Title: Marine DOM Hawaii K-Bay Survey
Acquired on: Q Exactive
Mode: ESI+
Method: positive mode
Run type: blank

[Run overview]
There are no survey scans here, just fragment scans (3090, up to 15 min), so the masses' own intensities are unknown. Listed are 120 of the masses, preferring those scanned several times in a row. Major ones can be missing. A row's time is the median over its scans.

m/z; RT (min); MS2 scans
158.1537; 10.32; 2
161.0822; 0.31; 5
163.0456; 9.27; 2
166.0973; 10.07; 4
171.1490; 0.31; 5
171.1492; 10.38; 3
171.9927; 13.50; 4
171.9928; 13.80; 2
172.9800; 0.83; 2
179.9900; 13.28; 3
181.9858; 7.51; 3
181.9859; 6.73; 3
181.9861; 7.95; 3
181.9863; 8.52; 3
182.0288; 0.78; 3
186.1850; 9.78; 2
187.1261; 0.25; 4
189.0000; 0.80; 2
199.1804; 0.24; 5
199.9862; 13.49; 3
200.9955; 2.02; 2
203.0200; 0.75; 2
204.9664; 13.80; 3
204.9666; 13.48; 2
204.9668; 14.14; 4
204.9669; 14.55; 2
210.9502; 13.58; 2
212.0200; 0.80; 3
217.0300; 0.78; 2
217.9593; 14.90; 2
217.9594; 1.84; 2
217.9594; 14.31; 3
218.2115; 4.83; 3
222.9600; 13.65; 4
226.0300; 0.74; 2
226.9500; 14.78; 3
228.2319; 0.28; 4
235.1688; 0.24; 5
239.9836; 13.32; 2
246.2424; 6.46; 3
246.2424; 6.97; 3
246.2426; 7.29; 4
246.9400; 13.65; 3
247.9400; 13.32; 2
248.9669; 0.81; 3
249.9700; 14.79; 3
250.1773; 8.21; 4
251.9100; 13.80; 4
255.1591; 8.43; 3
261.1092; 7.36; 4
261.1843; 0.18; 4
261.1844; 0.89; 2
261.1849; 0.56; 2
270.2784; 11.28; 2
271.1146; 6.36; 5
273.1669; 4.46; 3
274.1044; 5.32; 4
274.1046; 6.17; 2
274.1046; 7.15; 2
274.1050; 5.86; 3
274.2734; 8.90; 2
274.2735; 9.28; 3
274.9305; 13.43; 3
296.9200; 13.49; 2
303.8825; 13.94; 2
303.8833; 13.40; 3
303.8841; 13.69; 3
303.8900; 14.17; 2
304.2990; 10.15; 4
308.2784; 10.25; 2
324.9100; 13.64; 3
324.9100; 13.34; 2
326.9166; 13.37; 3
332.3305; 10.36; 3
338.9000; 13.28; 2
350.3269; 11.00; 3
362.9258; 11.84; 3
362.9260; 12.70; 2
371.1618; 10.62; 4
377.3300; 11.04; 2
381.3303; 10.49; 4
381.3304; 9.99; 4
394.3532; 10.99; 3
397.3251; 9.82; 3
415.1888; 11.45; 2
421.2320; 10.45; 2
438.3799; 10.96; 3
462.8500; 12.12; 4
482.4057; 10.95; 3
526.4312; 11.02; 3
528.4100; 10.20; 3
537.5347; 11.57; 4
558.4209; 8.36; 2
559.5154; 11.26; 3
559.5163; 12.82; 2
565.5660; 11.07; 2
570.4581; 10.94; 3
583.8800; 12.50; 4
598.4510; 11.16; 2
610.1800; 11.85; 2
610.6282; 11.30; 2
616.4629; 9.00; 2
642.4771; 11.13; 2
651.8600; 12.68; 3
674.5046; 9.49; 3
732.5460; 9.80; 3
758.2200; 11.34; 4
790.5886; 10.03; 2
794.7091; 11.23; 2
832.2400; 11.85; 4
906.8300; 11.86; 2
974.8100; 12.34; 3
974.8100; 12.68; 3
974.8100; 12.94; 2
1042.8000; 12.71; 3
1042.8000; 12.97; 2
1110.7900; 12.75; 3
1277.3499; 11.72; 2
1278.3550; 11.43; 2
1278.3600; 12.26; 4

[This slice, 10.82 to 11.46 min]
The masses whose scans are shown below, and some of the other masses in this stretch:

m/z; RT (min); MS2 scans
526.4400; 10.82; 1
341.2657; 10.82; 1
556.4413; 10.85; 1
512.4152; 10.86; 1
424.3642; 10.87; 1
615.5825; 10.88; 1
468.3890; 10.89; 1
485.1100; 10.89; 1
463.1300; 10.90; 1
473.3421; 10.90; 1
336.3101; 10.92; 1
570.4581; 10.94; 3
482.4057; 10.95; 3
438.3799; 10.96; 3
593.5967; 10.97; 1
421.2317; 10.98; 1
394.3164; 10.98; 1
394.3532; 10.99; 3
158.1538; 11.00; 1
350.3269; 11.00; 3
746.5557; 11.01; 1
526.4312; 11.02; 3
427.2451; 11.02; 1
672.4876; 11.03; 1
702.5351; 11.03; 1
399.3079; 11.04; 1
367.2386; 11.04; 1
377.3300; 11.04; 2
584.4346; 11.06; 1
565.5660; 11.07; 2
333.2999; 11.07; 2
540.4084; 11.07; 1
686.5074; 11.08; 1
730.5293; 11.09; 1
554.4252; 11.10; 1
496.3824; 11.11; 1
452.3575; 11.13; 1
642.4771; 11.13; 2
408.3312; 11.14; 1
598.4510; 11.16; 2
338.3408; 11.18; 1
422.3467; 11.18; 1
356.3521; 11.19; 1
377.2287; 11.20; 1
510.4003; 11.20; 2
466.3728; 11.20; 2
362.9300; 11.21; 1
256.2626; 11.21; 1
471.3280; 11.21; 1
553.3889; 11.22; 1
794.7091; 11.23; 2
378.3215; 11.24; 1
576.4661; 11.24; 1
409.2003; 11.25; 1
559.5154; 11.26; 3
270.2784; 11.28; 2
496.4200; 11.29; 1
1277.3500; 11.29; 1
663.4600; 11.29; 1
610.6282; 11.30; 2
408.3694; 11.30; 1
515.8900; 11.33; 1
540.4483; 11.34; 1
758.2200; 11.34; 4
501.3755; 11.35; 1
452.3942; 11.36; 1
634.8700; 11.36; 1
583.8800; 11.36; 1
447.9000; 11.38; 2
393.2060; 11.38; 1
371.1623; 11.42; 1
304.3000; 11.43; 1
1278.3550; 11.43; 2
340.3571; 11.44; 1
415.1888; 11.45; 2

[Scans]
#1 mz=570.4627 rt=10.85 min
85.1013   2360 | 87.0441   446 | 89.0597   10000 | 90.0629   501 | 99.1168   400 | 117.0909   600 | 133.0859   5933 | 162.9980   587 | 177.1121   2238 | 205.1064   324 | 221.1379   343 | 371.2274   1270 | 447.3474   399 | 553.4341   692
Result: Likely formula C29H60O9 ([M+NH4]+, ion C29H64NO9+).
Candidates for C29H60O9 [M+NH4]+, with the chance of each: CCCCCCCCCCCC(C)OCCOCCOCCOCCOCCOCCOCCOCCO (0.26); CCCCCCCCCCCCCOCCOCCOCCOCCOCCOCCOCCOCCO (0.14); CCCCCCCCCCC(CC)OCCOCCOCCOCCOCCOCCOCCOCCO (in silico) (0.04); CCCCCCC(CCCCCC)OCCOCCOCCOCCOCCOCCOCCOCCO (in silico) (0.03); none of these (0.53)
Peaks: 85.1013 = C6H13+; 87.0441 = C4H7O2+; 89.0597 = C4H9O2+; 99.1168 = C7H15+; 117.0909 = C6H13O2+; 133.0859 = C6H13O3+; 177.1121 = C8H17O4+; 371.2274 = C16H35O9+; 553.4341 = C29H61O9+

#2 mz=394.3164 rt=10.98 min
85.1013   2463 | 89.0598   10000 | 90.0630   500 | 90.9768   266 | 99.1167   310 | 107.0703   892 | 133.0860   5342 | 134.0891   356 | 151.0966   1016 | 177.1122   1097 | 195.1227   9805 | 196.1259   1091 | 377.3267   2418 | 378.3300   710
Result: Likely formula C20H40O6 ([M+NH4]+, ion C20H44NO6+). Likely class: Carboxylic acids and derivatives.
Candidates for C20H40O6 [M+NH4]+, with the chance of each: CCCCCCCCCCCOCCOCCOCCOCCOC=O (in silico) (0.11); CCCCCCCCC=COCCOCCOCCOCCOCCO (in silico) (0.03); none of these (0.86)
Peaks: 85.1013 = C6H13+; 89.0598 = C4H9O2+; 107.0703 = C4H11O3+; 133.0860 = C6H13O3+; 151.0966 = C6H15O4+; 177.1122 = C8H17O4+; 195.1227 = C8H19O5+

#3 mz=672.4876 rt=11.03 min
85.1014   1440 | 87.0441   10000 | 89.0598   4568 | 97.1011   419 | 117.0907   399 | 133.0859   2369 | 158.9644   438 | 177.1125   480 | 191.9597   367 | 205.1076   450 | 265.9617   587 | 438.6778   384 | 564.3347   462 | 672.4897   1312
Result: Likely formula C33H66O12 ([M+NH4]+, ion C33H70NO12+).
Candidates for C33H66O12 [M+NH4]+, with the chance of each: CCCCCCCCCCCCOCCOCCOCCOCCOCCOCCOCCOCCOCCOCCC(=O)O (0.15); CCCCCCCCCCCCOCCOCCOCCOCCOCCOCCOCCOCCOCCOCC(=O)OC (0.09); CCCCCCCCCCCOCCOCCOCCOCCOCCOCCOCCOCCOCCOCCC(=O)OC (in silico) (0.07); none of these (0.69)
Peaks: 85.1014 = C6H13+; 87.0441 = C4H7O2+; 89.0598 = C4H9O2+; 97.1011 = C7H13+; 133.0859 = C6H13O3+; 177.1125 = C8H17O4+; 205.1076 = C9H17O5+; 672.4897 = C33H70NO12+ precursor

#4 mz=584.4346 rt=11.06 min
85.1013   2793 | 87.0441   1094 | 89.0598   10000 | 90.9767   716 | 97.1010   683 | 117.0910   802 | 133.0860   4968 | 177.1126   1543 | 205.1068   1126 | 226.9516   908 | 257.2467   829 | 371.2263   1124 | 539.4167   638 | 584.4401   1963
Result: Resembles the [M+NH4]+ spectrum of Polidocanol (CCCCCCCCCCCCOCCOCCOCCOCCOCCOCCOCCOCCOCCO, m/z 600.4681); the precursor differs by -CH4. So [M+NH4]+ of C29H58O10. The formula is firmer than the structure.
Peaks: 85.1013 = C6H13+; 87.0441 = C4H7O2+; 89.0598 = C4H9O2+; 97.1010 = C7H13+; 117.0910 = C6H13O2+; 133.0860 = C6H13O3+; 177.1126 = C8H17O4+; 205.1068 = C9H17O5+; 257.2467 = C16H33O2+; 584.4401 = C29H62NO10+ precursor

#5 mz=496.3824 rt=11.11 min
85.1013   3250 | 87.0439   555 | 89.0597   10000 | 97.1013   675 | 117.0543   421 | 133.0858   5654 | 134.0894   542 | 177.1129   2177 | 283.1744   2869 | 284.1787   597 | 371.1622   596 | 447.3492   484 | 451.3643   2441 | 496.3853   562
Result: Likely formula C25H50O8 ([M+NH4]+, ion C25H54NO8+). Likely class: Carboxylic acids and derivatives.
Candidates for C25H50O8 [M+NH4]+, with the chance of each: CCCCCCCCCCCCOCCOCCOCCOCCOCCOCCOC=O (in silico) (0.16); none of these (0.84)
Peaks: 85.1013 = C6H13+; 87.0439 = C4H7O2+; 89.0597 = C4H9O2+; 97.1013 = C7H13+; 117.0543 = C5H9O3+; 133.0858 = C6H13O3+; 177.1129 = C8H17O4+; 283.1744 = C12H27O7+; 451.3643 = C24H51O7+; 496.3853 = C25H54NO8+ precursor

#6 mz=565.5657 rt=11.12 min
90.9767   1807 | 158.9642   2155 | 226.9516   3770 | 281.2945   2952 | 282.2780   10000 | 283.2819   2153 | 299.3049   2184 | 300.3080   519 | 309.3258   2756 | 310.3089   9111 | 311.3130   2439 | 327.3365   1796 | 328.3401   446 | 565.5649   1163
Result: [M+H]+ of C36H72N2O2; probably N-[2-(hexadecanoylamino)ethyl]octadecanamide, CCCCCCCCCCCCCCCCCC(=O)NCCNC(=O)CCCCCCCCCCCCCCC or a near isomer.
Peaks: 281.2945 = C18H37N2+; 282.2780 = C18H36NO+; 299.3049 = C18H39N2O+; 309.3258 = C20H41N2+; 310.3089 = C20H40NO+; 327.3365 = C20H43N2O+; 565.5649 = C36H73N2O2+ precursor

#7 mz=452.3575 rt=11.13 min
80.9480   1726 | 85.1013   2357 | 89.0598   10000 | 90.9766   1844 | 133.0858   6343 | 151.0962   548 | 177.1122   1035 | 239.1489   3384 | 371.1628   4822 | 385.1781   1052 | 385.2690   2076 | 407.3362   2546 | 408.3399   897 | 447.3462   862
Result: Likely formula C23H46O7 ([M+NH4]+, ion C23H50NO7+). Likely class: Carboxylic acids and derivatives.
Candidates for C23H46O7 [M+NH4]+, with the chance of each: C=CCCCCCCCCCOCCOCCOCCOCCOCCOCCO (0.08); CCCCCCCCCCCCOCCOCCOCCOCCOCCOC=O (in silico) (0.08); none of these (0.84)
Peaks: 85.1013 = C6H13+; 89.0598 = C4H9O2+; 133.0858 = C6H13O3+; 151.0962 = C6H15O4+; 177.1122 = C8H17O4+; 239.1489 = C10H23O6+; 407.3362 = C22H47O6+

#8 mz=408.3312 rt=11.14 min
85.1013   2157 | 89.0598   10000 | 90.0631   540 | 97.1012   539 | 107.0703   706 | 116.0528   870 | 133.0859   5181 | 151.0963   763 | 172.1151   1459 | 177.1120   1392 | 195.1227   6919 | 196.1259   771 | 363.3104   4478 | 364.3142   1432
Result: Tentatively 2-[2-[2-(2-dodecoxyethoxy)ethoxy]ethoxy]ethyl formate, CCCCCCCCCCCCOCCOCCOCCOCCOC=O or a related isomer (C21H42O6, [M+NH4]+). Likely class: Carboxylic acids and derivatives.
Peaks: 85.1013 = C6H13+; 97.1012 = C7H13+; 107.0703 = C4H11O3+; 151.0963 = C6H15O4+; 195.1227 = C8H19O5+; 363.3104 = C20H43O5+

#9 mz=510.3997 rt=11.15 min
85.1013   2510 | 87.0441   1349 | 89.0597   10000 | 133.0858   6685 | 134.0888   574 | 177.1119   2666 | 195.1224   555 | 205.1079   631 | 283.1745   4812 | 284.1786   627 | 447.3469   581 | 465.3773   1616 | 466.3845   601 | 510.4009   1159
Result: Likely formula C26H52O8 ([M+NH4]+, ion C26H56NO8+).
Peaks: 85.1013 = C6H13+; 87.0441 = C4H7O2+; 89.0597 = C4H9O2+; 133.0858 = C6H13O3+; 177.1119 = C8H17O4+; 195.1224 = C8H19O5+; 205.1079 = C9H17O5+; 283.1745 = C12H27O7+; 465.3773 = C25H53O7+; 510.4009 = C26H56NO8+ precursor

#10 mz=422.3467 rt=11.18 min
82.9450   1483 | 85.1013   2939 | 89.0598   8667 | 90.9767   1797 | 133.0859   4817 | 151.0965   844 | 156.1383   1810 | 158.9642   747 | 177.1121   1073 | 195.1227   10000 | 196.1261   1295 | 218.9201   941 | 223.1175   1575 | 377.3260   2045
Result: Likely formula C22H44O6 ([M+NH4]+, ion C22H48NO6+).
Candidates for C22H44O6 [M+NH4]+, with the chance of each: CCCCCCCCCCCCCOCCOCCOCCOCCOC=O (in silico) (0.08); CCCCCCCCCCC=COCCOCCOCCOCCOCCO (in silico) (0.04); none of these (0.88)
Peaks: 85.1013 = C6H13+; 151.0965 = C6H15O4+; 156.1383 = C9H18NO+; 195.1227 = C8H19O5+; 223.1175 = C9H19O6+; 377.3260 = C21H45O5+

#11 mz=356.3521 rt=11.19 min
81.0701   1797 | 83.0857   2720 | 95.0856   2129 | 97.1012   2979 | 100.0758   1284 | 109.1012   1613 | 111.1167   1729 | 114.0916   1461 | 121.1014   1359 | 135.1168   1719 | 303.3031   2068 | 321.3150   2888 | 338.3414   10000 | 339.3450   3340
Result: Likely formula C22H45NO2 ([M+H]+, ion C22H46NO2+). Likely class: Fatty Acyls.
Peaks: 81.0701 = C6H9+; 83.0857 = C6H11+; 95.0856 = C7H11+; 97.1012 = C7H13+; 100.0758 = C5H10NO+; 109.1012 = C8H13+; 111.1167 = C8H15+; 114.0916 = C6H12NO+; 121.1014 = C9H13+; 135.1168 = C10H15+; 303.3031 = C22H39+; 321.3150 = C22H41O+; 338.3414 = C22H44NO+

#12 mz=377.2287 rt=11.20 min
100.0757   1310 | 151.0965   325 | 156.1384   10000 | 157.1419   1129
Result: Tentative formulas, best first: C17H33N2O7+, score 0.20.

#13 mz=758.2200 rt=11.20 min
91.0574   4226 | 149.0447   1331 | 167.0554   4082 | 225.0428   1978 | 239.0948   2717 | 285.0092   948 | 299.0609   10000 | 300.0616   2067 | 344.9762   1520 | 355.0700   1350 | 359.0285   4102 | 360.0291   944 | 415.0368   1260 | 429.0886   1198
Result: Reads as siloxane background ion.

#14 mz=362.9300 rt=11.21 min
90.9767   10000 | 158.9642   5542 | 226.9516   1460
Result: Reads as salt cluster ion.

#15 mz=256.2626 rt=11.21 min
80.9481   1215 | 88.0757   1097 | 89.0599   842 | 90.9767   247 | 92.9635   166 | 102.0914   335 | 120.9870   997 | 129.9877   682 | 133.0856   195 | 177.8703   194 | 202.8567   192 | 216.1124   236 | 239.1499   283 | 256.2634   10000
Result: Best ion formula, uncertain: C16H34NO+. A better scan would help confirm this.

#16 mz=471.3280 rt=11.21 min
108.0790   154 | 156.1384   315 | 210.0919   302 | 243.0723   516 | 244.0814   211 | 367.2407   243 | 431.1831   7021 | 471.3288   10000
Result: Composition C24H48NaO7+; not identified further. Another ion of the same compound would help confirm this.

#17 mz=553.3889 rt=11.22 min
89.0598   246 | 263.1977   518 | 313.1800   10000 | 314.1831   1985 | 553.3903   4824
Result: Likely formula C30H58O5S ([M+Na]+, ion C30H58NaO5S+).
Candidates for C30H58O5S [M+Na]+, with the chance of each: Didodecyl 3,3'-sulphinylbispropionate, CCCCCCCCCCCCOC(=O)CC[S+]([O-])CCC(=O)OCCCCCCCCCCCC (0.37); none of these (0.63)
Peaks: 263.1977 = C15H28NaO2+; 313.1800 = C15H30NaO3S+; 553.3903 = C30H58NaO5S+ precursor

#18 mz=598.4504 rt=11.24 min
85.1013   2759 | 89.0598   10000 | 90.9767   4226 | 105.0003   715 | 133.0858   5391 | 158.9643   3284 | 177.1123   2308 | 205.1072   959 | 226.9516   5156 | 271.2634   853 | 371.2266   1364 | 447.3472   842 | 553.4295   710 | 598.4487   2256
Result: Composition C32H65NNaO5S+; not identified further. Another ion of the same compound would help confirm this.
Peaks: 85.1013 = C6H13+; 105.0003 = C3H5O2S+; 205.1072 = C9H17O5+; 271.2634 = C17H35O2+; 553.4295 = C31H62NaO4S+; 598.4487 = C32H65NNaO5S+ precursor

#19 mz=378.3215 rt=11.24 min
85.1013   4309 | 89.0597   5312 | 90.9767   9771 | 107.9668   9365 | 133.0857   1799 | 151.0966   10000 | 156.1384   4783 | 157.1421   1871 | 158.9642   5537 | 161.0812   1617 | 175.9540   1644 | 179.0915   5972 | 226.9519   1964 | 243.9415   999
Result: Best ion formula, uncertain: C20H44NO5+. The call may need more than this one scan.
Peaks: 85.1013 = C6H13+; 151.0966 = C6H15O4+; 156.1384 = C9H18NO+; 161.0812 = C7H13O4+; 179.0915 = C7H15O5+

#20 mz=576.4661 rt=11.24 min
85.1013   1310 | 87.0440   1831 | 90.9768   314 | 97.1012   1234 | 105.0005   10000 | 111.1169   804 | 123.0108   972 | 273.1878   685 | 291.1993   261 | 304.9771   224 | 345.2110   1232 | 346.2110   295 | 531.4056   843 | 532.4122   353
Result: Likely formula C32H62O5S ([M+NH4]+, ion C32H66NO5S+). Likely class: Carboxylic acids and derivatives.
Peaks: 85.1013 = C6H13+; 87.0440 = C4H7O2+; 97.1012 = C7H13+; 105.0005 = C3H5O2S+; 111.1169 = C8H15+; 123.0108 = C3H7O3S+; 273.1878 = C15H29O2S+; 531.4056 = C30H59O5S+

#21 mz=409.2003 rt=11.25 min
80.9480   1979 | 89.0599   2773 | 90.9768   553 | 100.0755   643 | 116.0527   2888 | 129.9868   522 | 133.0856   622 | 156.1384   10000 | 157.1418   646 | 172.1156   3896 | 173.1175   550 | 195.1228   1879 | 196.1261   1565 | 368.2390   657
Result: Likely formula C18H36N2O2S3 ([M+H]+, ion C18H37N2O2S3+). A better scan would help confirm this.
Candidates for C18H36N2O2S3 [M+H]+, with the chance of each: CCCCN(CCCC)C(=S)OSOC(=S)N(CCCC)CCCC (in silico) (0.11); none of these (0.89)
Peaks: 100.0755 = C5H10NO+; 116.0527 = C5H10NS+; 156.1384 = C9H18NO+; 172.1156 = C9H18NS+

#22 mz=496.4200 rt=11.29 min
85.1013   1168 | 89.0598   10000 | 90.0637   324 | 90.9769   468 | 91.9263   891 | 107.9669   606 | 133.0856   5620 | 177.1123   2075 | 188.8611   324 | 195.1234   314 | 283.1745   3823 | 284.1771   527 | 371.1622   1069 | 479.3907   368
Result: Likely formula C26H54O7 ([M+NH4]+, ion C26H58NO7+).
Peaks: 85.1013 = C6H13+; 283.1745 = C12H27O7+

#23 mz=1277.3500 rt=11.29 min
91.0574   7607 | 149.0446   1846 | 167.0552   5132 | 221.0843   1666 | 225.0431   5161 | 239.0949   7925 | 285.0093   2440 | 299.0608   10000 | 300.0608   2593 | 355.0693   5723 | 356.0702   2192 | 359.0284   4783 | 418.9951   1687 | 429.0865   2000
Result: Reads as siloxane background ion.

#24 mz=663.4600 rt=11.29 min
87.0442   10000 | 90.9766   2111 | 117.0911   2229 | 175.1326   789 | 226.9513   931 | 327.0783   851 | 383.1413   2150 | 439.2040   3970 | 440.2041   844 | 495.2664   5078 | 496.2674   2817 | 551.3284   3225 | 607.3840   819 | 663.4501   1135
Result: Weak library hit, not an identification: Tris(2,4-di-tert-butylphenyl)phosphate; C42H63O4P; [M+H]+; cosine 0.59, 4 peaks.

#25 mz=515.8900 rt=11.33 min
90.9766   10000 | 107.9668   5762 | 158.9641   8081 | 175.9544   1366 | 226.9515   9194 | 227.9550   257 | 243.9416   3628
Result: Reads as inorganic or metal-containing ion.

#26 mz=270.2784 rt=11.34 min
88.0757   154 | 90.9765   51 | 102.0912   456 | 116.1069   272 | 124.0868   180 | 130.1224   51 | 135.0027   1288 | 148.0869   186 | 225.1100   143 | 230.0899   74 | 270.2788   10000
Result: Likely formula C17H35NO ([M+H]+, ion C17H36NO+).

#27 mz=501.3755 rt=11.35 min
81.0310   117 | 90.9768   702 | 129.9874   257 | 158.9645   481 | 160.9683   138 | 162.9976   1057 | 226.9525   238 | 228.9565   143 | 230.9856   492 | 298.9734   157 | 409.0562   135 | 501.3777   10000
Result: Comes out with scan 22, and together they fit one molecule, C26H54O7, as [M+NH4]+ there and [M+Na]+ here. The ion is then C26H54NaO7+.

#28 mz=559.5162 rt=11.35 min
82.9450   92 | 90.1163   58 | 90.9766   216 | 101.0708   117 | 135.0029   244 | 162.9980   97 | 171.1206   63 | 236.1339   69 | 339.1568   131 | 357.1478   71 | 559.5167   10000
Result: Composition C34H68N2NaO2+; not identified further. Another ion of the same compound would help confirm this.

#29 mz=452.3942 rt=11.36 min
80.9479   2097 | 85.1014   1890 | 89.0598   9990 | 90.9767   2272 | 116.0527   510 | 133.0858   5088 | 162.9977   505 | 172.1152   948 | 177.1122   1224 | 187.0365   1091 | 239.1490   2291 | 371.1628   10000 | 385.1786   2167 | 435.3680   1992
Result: Composition C24H54NO6+; not identified further. Likely class: Organooxygen compounds.
Peaks: 85.1014 = C6H13+; 239.1490 = C10H23O6+; 435.3680 = C24H51O6+

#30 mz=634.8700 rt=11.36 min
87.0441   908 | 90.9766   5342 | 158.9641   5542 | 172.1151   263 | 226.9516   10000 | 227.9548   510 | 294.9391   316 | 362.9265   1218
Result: Reads as inorganic or metal-containing ion.

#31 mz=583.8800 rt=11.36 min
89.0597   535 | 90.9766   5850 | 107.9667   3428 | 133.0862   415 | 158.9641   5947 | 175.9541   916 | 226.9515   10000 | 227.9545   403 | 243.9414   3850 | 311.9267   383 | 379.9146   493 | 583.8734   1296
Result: Reads as inorganic or metal-containing ion.

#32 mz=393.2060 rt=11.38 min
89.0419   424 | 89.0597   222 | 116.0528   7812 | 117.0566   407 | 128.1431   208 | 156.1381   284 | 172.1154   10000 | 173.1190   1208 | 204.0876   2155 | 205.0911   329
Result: Likely formula C18H36N2OS3 ([M+H]+, ion C18H37N2OS3+).
Candidates for C18H36N2OS3 [M+H]+, with the chance of each: CCCCN(CCCC)C(=O)SSC(=S)N(CCCC)CCCC (in silico) (0.10); CCCCN(CCCC)C(=S)S(=O)C(=S)N(CCCC)CCCC (in silico) (0.05); none of these (0.85)
Peaks: 89.0419 = C4H9S+; 116.0528 = C5H10NS+; 172.1154 = C9H18NS+; 204.0876 = C9H18NS2+

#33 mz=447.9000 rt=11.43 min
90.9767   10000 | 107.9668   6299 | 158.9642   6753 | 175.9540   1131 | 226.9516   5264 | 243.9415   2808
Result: Reads as inorganic or metal-containing ion.

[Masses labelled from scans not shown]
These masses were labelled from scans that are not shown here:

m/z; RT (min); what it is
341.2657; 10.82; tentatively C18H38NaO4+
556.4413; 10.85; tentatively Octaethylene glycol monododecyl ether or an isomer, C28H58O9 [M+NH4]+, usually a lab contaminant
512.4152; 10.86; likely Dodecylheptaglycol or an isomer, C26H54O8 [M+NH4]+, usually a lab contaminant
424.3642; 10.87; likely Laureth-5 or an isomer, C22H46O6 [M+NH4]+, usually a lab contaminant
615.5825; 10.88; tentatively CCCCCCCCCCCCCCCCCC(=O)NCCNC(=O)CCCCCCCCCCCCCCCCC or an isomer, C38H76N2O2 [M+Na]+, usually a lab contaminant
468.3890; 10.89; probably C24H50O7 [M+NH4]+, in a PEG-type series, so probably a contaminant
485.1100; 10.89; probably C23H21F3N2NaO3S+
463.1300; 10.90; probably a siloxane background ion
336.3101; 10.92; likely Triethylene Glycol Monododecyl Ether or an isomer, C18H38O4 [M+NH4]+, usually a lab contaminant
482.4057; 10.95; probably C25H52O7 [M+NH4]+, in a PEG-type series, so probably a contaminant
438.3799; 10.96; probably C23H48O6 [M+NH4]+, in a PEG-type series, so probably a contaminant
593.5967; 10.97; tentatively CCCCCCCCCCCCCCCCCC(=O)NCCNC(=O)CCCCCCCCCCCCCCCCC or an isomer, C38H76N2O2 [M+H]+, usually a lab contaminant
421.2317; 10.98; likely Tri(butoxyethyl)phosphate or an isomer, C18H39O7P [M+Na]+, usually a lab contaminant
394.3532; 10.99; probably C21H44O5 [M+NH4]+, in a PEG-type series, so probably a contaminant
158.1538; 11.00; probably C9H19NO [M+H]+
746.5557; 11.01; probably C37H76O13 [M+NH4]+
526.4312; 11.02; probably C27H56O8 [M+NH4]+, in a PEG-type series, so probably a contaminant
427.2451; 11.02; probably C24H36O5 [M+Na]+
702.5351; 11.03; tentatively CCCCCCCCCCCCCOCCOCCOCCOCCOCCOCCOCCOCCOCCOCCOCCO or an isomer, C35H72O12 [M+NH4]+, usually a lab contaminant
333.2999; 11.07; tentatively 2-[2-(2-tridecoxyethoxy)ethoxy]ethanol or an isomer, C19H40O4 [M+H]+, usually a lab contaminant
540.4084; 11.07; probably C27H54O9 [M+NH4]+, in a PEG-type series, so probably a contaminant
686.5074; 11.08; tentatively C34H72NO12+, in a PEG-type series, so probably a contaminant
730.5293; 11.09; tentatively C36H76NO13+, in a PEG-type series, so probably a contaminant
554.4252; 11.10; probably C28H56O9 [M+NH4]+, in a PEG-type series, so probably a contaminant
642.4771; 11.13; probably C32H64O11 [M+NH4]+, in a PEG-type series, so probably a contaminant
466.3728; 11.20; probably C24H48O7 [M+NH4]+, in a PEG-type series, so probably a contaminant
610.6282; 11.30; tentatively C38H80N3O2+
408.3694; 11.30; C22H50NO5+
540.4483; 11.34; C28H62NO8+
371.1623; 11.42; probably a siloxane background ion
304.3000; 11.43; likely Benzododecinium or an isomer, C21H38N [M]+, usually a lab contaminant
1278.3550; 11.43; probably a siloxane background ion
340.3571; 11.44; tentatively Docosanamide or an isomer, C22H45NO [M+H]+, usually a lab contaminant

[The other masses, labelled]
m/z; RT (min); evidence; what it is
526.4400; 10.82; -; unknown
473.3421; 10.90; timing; probably [M+Na]+ of the molecule that gives 468.3890 (C24H50O7), in a PEG-type series, so probably a contaminant
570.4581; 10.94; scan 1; probably C29H60O9 [M+NH4]+, in a PEG-type series, so probably a contaminant
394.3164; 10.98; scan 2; probably C20H40O6 [M+NH4]+
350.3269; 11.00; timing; probably [M+NH4]+ of the molecule that gives 333.2999 (tentatively 2-[2-(2-tridecoxyethoxy)ethoxy]ethanol or an isomer), usually a lab contaminant
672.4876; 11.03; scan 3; probably C33H66O12 [M+NH4]+
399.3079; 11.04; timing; probably [M+Na]+ of the molecule that gives 394.3532 (C21H44O5), in a PEG-type series, so probably a contaminant
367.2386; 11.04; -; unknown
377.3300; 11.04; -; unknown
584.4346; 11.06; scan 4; probably C29H58O10 [M+NH4]+, in a PEG-type series, so probably a contaminant
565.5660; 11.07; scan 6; likely N-[2-(hexadecanoylamino)ethyl]octadecanamide or an isomer, C36H72N2O2 [M+H]+, usually a lab contaminant
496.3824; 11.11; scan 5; probably C25H50O8 [M+NH4]+, in a PEG-type series, so probably a contaminant
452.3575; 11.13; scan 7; probably C23H46O7 [M+NH4]+, in a PEG-type series, so probably a contaminant
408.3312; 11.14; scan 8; tentatively 2-[2-[2-(2-dodecoxyethoxy)ethoxy]ethoxy]ethyl formate or an isomer, C21H42O6 [M+NH4]+, usually a lab contaminant
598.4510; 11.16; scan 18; probably C32H65NNaO5S+, in a PEG-type series, so probably a contaminant
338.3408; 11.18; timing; probably [M+H-H2O]+ of the molecule that gives 356.3521 (C22H45NO2)
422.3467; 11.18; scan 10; probably C22H44O6 [M+NH4]+, in a PEG-type series, so probably a contaminant
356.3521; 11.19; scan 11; probably C22H45NO2 [M+H]+
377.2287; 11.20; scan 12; unknown
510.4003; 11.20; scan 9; probably C26H52O8 [M+NH4]+, in a PEG-type series, so probably a contaminant
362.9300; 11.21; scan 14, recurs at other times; probably a salt cluster ion (perhaps background, or a peak's tail)
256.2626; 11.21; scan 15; tentatively C16H34NO+
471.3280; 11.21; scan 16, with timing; probably [M+Na]+ of the molecule that gives 466.3728 (C24H48O7), in a PEG-type series, so probably a contaminant
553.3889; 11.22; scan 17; probably C30H58O5S [M+Na]+
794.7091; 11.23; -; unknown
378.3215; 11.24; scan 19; tentatively C20H44NO5+, in a PEG-type series, so probably a contaminant
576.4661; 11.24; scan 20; probably C32H62O5S [M+NH4]+
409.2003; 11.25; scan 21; probably C18H36N2O2S3 [M+H]+
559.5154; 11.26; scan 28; probably C34H68N2NaO2+
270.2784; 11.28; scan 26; probably C17H35NO [M+H]+
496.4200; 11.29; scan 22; probably C26H54O7 [M+NH4]+
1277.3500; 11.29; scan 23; probably a siloxane background ion
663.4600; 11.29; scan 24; unknown
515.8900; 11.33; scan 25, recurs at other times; probably an inorganic or metal-containing ion (perhaps background, or a peak's tail)
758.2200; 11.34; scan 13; probably a siloxane background ion
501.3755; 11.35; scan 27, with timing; probably [M+Na]+ of the molecule that gives 496.4200 (C26H54O7)
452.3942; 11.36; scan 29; C24H54NO6+
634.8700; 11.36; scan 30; probably an inorganic or metal-containing ion
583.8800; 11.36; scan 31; probably an inorganic or metal-containing ion
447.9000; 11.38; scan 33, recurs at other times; probably an inorganic or metal-containing ion (perhaps background, or a peak's tail)
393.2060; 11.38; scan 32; probably C18H36N2OS3 [M+H]+
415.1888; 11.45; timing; probably [M+Na]+ of the molecule that gives 393.2060 (C18H36N2OS3)

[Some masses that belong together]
- At 10.89 min, 2 masses probably come from one molecule, C24H50O7, in a PEG-type series, so probably a contaminant: 468.3890 [M+NH4]+ and 473.3421 [M+Na]+.
- At 10.99 min, 2 masses probably come from one molecule, C21H44O5, in a PEG-type series, so probably a contaminant: 394.3532 [M+NH4]+ and 399.3079 [M+Na]+.
- At 11.07 min, 2 masses probably come from one molecule, tentatively 2-[2-(2-tridecoxyethoxy)ethoxy]ethanol or an isomer (C19H40O4), usually a lab contaminant: 333.2999 [M+H]+ and 350.3269 [M+NH4]+.
- At 11.19 min, 2 masses probably come from one molecule, C22H45NO2: 356.3521 [M+H]+ and 338.3408 [M+H-H2O]+.
- At 11.20 min, 2 masses probably come from one molecule, C24H48O7, in a PEG-type series, so probably a contaminant: 466.3728 [M+NH4]+ and 471.3280 [M+Na]+.
- At 11.29 min, 2 masses probably come from one molecule, C26H54O7: 496.4200 [M+NH4]+ and 501.3755 [M+Na]+.
- At 11.38 min, 2 masses probably come from one molecule, C18H36N2OS3: 393.2060 [M+H]+ and 415.1888 [M+Na]+.